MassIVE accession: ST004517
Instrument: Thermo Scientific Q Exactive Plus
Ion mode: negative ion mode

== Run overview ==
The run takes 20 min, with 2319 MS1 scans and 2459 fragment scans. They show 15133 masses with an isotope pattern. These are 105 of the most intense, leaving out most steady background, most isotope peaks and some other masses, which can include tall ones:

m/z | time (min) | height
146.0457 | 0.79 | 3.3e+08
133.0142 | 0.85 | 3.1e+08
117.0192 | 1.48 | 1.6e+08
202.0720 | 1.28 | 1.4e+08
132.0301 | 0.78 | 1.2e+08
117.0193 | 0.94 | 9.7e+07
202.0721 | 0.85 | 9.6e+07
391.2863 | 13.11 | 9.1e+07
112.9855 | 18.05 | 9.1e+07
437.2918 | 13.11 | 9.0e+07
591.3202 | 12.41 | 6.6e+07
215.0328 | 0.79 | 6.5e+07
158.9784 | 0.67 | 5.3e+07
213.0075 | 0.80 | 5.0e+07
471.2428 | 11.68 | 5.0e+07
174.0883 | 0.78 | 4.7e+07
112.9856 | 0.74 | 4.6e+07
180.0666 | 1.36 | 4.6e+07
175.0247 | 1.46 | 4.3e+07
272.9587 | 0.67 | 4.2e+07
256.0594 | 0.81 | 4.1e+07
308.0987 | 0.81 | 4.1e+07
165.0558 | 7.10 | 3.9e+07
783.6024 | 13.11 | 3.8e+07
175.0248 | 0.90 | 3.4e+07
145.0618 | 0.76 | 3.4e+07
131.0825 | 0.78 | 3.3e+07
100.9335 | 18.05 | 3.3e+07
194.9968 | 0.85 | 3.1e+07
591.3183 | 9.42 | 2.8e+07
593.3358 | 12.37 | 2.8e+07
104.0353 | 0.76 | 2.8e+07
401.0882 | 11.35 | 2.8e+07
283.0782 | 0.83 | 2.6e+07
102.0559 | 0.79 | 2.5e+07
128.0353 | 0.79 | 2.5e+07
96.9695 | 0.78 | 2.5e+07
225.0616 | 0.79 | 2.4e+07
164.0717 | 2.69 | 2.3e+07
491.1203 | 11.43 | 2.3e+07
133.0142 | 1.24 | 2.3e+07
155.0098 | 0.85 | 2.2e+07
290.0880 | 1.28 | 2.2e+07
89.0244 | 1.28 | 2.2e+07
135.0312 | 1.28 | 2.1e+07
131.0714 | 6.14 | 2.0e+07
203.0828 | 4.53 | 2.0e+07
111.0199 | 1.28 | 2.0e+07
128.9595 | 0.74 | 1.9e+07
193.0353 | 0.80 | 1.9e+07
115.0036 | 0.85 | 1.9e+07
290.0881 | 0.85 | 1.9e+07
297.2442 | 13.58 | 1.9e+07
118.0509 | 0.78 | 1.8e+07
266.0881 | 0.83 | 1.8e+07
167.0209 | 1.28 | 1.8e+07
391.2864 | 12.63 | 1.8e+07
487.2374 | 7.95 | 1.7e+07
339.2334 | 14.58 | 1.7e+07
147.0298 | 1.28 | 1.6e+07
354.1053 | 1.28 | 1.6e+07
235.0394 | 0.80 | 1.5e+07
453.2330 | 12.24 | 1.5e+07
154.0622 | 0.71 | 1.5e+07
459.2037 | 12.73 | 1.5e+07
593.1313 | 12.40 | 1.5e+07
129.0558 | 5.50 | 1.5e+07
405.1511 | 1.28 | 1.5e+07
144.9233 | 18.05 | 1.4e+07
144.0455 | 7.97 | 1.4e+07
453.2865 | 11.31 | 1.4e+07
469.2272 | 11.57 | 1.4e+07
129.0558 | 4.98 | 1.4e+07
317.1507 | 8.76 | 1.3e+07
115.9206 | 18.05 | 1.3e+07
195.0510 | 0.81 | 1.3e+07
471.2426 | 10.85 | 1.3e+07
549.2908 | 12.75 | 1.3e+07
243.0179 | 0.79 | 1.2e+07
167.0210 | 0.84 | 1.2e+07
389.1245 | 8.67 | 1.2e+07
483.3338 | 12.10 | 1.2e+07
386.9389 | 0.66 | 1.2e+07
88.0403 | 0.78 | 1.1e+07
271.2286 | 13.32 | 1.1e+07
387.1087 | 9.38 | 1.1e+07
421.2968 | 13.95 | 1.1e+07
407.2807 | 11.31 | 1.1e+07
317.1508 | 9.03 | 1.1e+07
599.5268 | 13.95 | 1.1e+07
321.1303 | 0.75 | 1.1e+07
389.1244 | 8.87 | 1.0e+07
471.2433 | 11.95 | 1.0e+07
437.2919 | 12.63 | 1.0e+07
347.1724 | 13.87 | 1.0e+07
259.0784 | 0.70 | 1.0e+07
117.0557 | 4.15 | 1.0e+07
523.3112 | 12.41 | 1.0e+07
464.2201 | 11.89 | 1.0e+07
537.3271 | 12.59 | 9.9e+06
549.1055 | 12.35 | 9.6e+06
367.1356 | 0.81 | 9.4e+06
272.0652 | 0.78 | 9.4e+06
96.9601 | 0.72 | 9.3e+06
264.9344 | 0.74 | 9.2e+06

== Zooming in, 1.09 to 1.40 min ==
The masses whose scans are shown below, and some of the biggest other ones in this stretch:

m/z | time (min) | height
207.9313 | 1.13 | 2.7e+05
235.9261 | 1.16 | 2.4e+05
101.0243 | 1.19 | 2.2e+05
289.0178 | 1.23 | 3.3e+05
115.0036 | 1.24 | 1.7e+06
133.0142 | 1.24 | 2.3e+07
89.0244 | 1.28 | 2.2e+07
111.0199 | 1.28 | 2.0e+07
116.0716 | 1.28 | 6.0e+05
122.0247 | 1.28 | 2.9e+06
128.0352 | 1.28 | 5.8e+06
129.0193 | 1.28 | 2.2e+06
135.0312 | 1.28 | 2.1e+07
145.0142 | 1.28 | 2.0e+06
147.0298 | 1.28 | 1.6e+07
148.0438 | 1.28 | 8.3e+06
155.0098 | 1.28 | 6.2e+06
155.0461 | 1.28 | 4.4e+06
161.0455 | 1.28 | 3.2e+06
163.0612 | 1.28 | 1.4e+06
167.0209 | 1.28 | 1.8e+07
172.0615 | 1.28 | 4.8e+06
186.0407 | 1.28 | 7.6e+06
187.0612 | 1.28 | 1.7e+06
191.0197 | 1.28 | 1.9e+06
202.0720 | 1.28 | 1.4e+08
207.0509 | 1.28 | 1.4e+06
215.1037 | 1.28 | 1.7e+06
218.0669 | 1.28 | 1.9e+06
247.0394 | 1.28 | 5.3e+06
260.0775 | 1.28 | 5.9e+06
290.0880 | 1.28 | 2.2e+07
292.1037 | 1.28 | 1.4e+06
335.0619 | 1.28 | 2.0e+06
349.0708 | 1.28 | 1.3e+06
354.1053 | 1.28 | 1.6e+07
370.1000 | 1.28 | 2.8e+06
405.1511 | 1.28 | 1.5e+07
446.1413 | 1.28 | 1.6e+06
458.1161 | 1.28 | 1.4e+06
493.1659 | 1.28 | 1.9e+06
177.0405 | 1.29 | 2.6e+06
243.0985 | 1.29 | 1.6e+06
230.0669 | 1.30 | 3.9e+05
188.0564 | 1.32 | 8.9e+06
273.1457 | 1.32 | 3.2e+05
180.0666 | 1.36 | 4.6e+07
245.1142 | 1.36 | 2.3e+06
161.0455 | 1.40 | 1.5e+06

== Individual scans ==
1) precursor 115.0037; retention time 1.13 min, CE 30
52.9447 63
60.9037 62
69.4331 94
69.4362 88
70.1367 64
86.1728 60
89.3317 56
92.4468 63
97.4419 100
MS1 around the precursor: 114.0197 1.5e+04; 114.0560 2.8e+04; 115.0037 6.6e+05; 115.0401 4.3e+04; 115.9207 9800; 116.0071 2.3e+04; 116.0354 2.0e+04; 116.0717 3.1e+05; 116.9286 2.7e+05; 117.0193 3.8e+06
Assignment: The ion is C4H3O4-. A better scan would help confirm this. Much of the strong signal is not assigned to this ion.

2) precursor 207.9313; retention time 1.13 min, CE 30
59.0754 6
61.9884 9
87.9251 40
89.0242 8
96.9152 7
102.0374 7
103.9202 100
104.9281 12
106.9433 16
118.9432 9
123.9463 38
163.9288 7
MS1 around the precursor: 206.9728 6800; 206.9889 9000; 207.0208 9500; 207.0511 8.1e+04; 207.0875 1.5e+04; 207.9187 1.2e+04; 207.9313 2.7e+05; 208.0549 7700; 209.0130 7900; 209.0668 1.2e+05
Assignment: Reads as inorganic or metal-containing ion.

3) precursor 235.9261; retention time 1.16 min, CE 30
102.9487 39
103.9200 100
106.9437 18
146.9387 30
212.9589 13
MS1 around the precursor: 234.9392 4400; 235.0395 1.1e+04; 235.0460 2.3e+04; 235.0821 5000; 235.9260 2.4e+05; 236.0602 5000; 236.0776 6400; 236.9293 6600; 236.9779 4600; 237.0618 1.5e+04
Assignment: Reads as inorganic or metal-containing ion.

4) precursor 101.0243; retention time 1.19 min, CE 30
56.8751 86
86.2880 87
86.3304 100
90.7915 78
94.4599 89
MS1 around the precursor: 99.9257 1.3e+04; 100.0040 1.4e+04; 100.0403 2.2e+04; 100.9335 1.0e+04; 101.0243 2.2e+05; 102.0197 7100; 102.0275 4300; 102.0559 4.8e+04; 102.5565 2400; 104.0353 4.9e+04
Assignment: The ion is C4H5O3-. A better scan would help confirm this. Much of the strong signal is not assigned to this ion.

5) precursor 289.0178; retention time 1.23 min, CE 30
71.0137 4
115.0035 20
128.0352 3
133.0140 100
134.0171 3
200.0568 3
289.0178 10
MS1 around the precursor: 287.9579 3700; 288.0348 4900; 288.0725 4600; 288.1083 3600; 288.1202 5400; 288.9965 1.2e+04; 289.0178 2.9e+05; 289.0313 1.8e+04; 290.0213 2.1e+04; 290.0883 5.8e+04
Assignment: Ion formula probably C10H9O10-.
Peak formulas, by exact mass:
  71.0137 C3H3O2-
  115.0035 C4H3O4-
  133.0140 C4H5O5-
  289.0178 C10H9O10- precursor
Ranked candidates for C10H10O10 [M-H]-:
  O=CCC1(O)CC(=O)OC(C(=O)O)CC(=O)OOC1=O (0.10)
  1,4,7,10,13-pentaoxacyclopentadecane-2,5,8,11,14-pentone, O=C1COC(=O)COC(=O)COC(=O)COC(=O)CO1 (0.04)
  not listed (0.86)

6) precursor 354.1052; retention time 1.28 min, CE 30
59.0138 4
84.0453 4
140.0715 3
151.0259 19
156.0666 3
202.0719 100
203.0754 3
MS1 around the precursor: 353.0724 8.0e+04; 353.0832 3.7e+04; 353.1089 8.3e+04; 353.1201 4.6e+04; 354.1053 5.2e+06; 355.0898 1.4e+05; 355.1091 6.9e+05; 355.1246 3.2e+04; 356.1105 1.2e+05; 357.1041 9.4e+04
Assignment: Neutral losses: C8H13NO5 to 151.0259. Ranked ion formulas (unconfirmed): C13H24NO6S2-, score 0.83. If right, neutral C13H25NO6S2, [M-H]-. Assuming C13H24NO6S2-: assigned ions: 151.0259 C5H11OS2-, 84.0453 C4H6NO-, 59.0138 C2H3O2-.

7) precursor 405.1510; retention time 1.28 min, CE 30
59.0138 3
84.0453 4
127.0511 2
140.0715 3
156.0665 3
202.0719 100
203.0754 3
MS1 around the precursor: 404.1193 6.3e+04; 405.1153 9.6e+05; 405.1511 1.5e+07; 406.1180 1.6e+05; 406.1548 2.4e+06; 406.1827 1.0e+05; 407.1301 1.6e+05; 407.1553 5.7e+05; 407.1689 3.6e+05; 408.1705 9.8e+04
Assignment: The ion is C16H25N2O10-.
Peak formulas, by exact mass:
  202.0719 C8H12NO5-

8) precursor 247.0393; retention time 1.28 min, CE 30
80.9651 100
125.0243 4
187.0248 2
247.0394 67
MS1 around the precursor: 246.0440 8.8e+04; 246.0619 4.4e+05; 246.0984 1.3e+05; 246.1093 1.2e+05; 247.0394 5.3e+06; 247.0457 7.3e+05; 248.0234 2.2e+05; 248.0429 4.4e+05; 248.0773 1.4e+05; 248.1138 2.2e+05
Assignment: Likely formula C8H12N2O5S ([M-H]-, ion C8H11N2O5S-).
Peak formulas, by exact mass:
  80.9651 HO3S-
  125.0243 C6H5O3-
  247.0394 C8H11N2O5S- precursor

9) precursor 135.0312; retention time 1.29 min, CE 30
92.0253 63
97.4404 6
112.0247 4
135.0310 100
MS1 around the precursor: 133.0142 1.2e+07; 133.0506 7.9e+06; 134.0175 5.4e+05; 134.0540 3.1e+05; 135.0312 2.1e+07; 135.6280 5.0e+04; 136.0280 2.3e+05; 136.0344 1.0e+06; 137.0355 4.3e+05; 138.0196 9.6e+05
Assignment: The ion is C5H3N4O-. A better scan would help confirm this.
Peak formulas, by exact mass:
  92.0253 C4H2N3- loss of HNCO
  135.0310 C5H3N4O- precursor

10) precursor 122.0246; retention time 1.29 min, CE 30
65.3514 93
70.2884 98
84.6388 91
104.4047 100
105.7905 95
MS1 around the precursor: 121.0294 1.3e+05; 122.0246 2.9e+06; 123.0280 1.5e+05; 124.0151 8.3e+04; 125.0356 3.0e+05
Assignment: Ion formula probably C6H4NO2-. A better scan would help confirm this. Much of the strong signal is not assigned to this ion.

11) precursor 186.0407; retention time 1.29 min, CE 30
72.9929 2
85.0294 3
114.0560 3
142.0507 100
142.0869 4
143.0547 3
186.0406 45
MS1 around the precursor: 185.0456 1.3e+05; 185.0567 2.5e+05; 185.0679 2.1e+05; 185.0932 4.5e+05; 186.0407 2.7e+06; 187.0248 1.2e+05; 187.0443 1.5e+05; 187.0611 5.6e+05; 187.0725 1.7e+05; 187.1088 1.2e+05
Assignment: Likely formula C7H9NO5 ([M-H]-, ion C7H8NO5-).
Peak formulas, by exact mass:
  142.0507 C6H8NO3- loss of CO2
  186.0406 C7H8NO5- precursor
Ranked candidates for C7H9NO5 [M-H]-:
  6-oxopiperidine-2,4-dicarboxylic acid, O=C1CC(C(=O)O)CC(C(=O)O)N1 (0.18)
  6-oxopiperidine-2,3-dicarboxylic acid, O=C1CCC(C(=O)O)C(C(=O)O)N1 (0.07)
  O=C(O)C(=O)C1CNC(C(=O)O)C1 (in silico) (0.04)
  not listed (0.71)

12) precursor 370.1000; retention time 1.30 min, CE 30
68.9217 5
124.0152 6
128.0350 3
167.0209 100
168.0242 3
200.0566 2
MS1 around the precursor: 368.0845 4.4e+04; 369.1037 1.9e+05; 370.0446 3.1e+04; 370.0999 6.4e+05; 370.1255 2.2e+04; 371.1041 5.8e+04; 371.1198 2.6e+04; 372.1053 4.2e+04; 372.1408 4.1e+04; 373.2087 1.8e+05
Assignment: Neutral losses: C8H13NO5 to 167.0209.

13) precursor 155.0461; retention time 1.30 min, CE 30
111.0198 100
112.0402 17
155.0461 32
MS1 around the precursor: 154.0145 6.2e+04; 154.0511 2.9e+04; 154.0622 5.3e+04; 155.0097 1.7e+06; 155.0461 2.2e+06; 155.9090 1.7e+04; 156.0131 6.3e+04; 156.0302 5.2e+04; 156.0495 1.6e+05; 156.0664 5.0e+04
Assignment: Likely formula C6H8N2O3 ([M-H]-, ion C6H7N2O3-).
Peak formulas, by exact mass:
  111.0198 C4H3N2O2- loss of C2H4O
  112.0402 C5H6NO2- loss of HNCO
  155.0461 C6H7N2O3- precursor

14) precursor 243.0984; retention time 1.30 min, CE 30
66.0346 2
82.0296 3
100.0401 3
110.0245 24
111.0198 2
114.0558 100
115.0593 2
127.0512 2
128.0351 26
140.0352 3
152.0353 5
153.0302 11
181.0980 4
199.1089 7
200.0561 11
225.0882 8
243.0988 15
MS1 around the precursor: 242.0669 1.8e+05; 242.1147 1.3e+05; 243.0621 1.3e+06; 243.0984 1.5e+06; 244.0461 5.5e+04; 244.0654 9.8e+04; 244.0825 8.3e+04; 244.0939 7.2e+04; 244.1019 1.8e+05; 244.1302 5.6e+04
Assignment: The ion is C10H15N2O5-.
Peak formulas, by exact mass:
  110.0245 C5H4NO2-
  114.0558 C5H8NO2-
  128.0351 C5H6NO3-
  152.0353 C7H6NO3- loss of C3H9NO2
  153.0302 C6H5N2O3- loss of C4H10O2
  181.0980 C9H13N2O2- loss of CH2O3
  199.1089 C9H15N2O3- loss of CO2
  200.0561 C8H10NO5- loss of C2H5N
  225.0882 C10H13N2O4- loss of H2O
  243.0988 C10H15N2O5- precursor

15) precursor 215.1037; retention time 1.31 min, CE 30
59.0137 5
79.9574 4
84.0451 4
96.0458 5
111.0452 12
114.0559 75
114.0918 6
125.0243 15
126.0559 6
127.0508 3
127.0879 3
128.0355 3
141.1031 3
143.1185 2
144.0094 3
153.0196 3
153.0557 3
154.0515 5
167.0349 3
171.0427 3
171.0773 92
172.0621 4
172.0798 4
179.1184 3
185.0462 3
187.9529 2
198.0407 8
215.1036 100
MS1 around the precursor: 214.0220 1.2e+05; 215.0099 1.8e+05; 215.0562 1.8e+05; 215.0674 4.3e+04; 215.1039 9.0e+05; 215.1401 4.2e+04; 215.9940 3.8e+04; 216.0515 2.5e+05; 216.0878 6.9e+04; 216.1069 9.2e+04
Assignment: Likely formula C9H16N2O4 ([M-H]-, ion C9H15N2O4-). Class: Carboxylic acids and derivatives.
Peak formulas, by exact mass:
  59.0137 C2H3O2-
  84.0451 C4H6NO-
  96.0458 C5H6NO-
  111.0452 C6H7O2-
  114.0559 C5H8NO2-
  114.0918 C6H12NO-
  125.0243 C6H5O3- loss of C3H10N2O
  126.0559 C6H8NO2- loss of C3H7NO2
  154.0515 C7H8NO3- loss of C2H7NO
  171.0773 C7H11N2O3- loss of C2H4O
  172.0621 C7H10NO4- loss of C2H5N
  215.1036 C9H15N2O4- precursor
Ranked candidates for C9H16N2O4 [M-H]-:
  H-thr-pro-oh, CC(O)C(N)C(=O)N1CCCC1C(=O)O (0.21)
  prolylthreonine, CC(O)C(NC(=O)C1CCCN1)C(=O)O (0.10)
  not listed (0.69)

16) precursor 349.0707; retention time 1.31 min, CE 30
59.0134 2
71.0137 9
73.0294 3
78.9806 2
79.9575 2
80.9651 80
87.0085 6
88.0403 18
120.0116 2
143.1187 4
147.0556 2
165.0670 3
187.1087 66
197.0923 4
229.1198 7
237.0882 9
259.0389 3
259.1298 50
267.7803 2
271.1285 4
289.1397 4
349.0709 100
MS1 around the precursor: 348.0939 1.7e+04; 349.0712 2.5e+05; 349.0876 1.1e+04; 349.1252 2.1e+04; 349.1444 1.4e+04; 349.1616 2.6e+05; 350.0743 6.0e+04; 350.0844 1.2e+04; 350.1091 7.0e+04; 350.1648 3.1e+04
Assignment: Not annotated. The spectrum may be mixed.

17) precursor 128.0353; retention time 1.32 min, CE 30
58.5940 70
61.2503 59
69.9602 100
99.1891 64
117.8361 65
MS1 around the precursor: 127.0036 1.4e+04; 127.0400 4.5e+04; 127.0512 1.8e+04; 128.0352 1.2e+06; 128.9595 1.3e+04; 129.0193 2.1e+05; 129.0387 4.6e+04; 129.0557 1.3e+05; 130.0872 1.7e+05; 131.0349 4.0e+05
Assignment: Ion formula probably C5H6NO3-. Possibly formed in the source. Much of the strong signal is not assigned to this ion.

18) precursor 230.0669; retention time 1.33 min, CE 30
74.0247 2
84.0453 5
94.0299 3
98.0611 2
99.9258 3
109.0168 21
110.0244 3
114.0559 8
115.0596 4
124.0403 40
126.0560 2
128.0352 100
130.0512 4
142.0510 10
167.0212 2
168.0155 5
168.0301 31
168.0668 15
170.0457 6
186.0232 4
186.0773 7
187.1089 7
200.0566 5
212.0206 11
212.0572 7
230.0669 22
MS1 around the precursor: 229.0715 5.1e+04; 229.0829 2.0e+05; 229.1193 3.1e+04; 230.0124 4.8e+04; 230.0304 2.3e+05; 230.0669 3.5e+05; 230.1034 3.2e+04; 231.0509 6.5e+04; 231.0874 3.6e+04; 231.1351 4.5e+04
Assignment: The ion is C9H12NO6-.
Peak formulas, by exact mass:
  84.0453 C4H6NO-
  109.0168 C5H3NO2-•
  114.0559 C5H8NO2-
  124.0403 C6H6NO2-
  128.0352 C5H6NO3-
  142.0510 C6H8NO3- loss of C3H4O3
  168.0301 C7H6NO4- loss of C2H6O2
  168.0668 C8H10NO3- loss of CH2O3
  170.0457 C7H8NO4- loss of C2H4O2
  186.0773 C8H12NO4- loss of CO2
  200.0566 C8H10NO5- loss of CH2O
  212.0572 C9H10NO5- loss of H2O
  230.0669 C9H12NO6- precursor

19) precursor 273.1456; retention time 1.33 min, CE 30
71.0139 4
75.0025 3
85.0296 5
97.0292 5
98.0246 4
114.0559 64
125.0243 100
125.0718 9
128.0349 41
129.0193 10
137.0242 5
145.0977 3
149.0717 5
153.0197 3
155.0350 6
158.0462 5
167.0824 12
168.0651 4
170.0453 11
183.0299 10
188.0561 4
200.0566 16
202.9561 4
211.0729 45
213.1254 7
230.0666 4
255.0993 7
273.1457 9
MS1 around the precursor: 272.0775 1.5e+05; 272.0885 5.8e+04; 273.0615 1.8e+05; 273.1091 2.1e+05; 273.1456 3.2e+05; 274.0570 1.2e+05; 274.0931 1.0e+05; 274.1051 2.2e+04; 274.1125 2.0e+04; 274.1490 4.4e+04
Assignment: Ion formula probably C12H21N2O5-. The spectrum may be mixed.
Peak formulas, by exact mass:
  71.0139 C3H3O2-
  85.0296 C4H5O2-
  97.0292 C5H5O2-
  114.0559 C5H8NO2-
  125.0243 C6H5O3-
  125.0718 C6H9N2O-
  128.0349 C5H6NO3-
  129.0193 C5H5O4-
  137.0242 C7H5O3-
  149.0717 C8H9N2O-
  155.0350 C7H7O4-
  158.0462 C6H8NO4-
  167.0824 C8H11N2O2-
  170.0453 C7H8NO4-
  188.0561 C7H10NO5- loss of C5H11N
  200.0566 C8H10NO5- loss of C4H11N
  211.0729 C9H11N2O4-
  273.1457 C12H21N2O5- precursor

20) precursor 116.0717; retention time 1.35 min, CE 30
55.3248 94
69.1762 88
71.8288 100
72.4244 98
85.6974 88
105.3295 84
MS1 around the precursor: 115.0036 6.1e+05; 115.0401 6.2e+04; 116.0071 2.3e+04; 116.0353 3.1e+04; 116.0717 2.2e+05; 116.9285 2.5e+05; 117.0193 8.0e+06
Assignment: The ion is C5H10NO2-. A better scan would help confirm this. Much of the strong signal is not assigned to this ion.

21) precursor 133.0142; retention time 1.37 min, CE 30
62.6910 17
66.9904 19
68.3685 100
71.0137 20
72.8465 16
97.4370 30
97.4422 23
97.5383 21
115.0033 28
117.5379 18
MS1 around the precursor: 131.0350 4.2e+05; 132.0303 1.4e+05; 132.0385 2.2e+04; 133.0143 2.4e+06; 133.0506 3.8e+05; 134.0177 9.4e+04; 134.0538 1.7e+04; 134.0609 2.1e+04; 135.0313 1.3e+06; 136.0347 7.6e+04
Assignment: The ion is C4H5O5-. Possibly formed in the source. Much of the strong signal is not assigned to this ion.

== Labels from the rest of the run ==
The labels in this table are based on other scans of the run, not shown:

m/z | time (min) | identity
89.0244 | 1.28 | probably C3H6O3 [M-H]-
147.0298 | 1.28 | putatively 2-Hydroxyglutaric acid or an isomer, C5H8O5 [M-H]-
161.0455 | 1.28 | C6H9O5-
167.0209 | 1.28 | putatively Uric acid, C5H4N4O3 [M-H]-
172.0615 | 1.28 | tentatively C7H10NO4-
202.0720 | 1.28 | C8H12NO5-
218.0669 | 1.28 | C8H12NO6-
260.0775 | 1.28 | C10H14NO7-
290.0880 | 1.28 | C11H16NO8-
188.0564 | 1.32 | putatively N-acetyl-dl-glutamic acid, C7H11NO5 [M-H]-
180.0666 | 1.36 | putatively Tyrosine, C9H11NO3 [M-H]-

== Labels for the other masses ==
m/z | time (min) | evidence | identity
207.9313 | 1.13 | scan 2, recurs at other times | probably an inorganic or metal-containing ion (perhaps background, or a peak's tail)
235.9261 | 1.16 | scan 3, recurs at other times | probably an inorganic or metal-containing ion (perhaps background, or a peak's tail)
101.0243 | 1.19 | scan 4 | probably C4H5O3- (the spectrum may be mixed)
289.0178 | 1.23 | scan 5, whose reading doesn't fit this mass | unknown
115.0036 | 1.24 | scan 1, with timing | C4H3O4-, probably an in-source fragment of the molecule that gives 133.0142 (C4H5O5-)
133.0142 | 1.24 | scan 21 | probably C4H5O5- (the spectrum may be mixed)
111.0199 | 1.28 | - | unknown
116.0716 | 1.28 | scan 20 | probably C5H10NO2- (the spectrum may be mixed)
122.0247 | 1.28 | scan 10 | tentatively C6H4NO2- (the spectrum may be mixed)
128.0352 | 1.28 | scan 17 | tentatively C5H6NO3- (the spectrum may be mixed)
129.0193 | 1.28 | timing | probably [M-H-H2O]- of the molecule that gives 147.0298 (putatively 2-Hydroxyglutaric acid or an isomer)
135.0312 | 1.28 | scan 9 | probably C5H3N4O-
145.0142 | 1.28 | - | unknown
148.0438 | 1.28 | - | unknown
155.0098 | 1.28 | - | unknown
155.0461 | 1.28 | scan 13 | probably C6H8N2O3 [M-H]-
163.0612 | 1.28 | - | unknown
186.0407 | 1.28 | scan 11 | probably C7H9NO5 [M-H]-
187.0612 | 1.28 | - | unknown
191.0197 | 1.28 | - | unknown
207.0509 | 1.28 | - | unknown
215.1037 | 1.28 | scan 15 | probably C9H16N2O4 [M-H]-
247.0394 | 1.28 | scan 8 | probably C8H12N2O5S [M-H]-
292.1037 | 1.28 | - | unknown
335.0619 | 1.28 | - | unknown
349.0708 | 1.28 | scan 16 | unknown
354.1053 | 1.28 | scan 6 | unknown
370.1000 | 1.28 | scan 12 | unknown
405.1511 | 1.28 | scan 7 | C16H25N2O10-
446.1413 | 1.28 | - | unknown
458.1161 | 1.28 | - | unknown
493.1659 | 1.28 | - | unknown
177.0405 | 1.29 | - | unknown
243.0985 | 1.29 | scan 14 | C10H15N2O5-
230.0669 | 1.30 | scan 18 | C9H12NO6-
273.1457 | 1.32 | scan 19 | tentatively C12H21N2O5- (the spectrum may be mixed)
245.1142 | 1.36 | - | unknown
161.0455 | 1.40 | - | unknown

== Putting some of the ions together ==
- At 1.28 min, 2 masses probably come from one molecule, putatively 2-Hydroxyglutaric acid or an isomer (C5H8O5): 147.0298 [M-H]- and 129.0193 [M-H-H2O]-.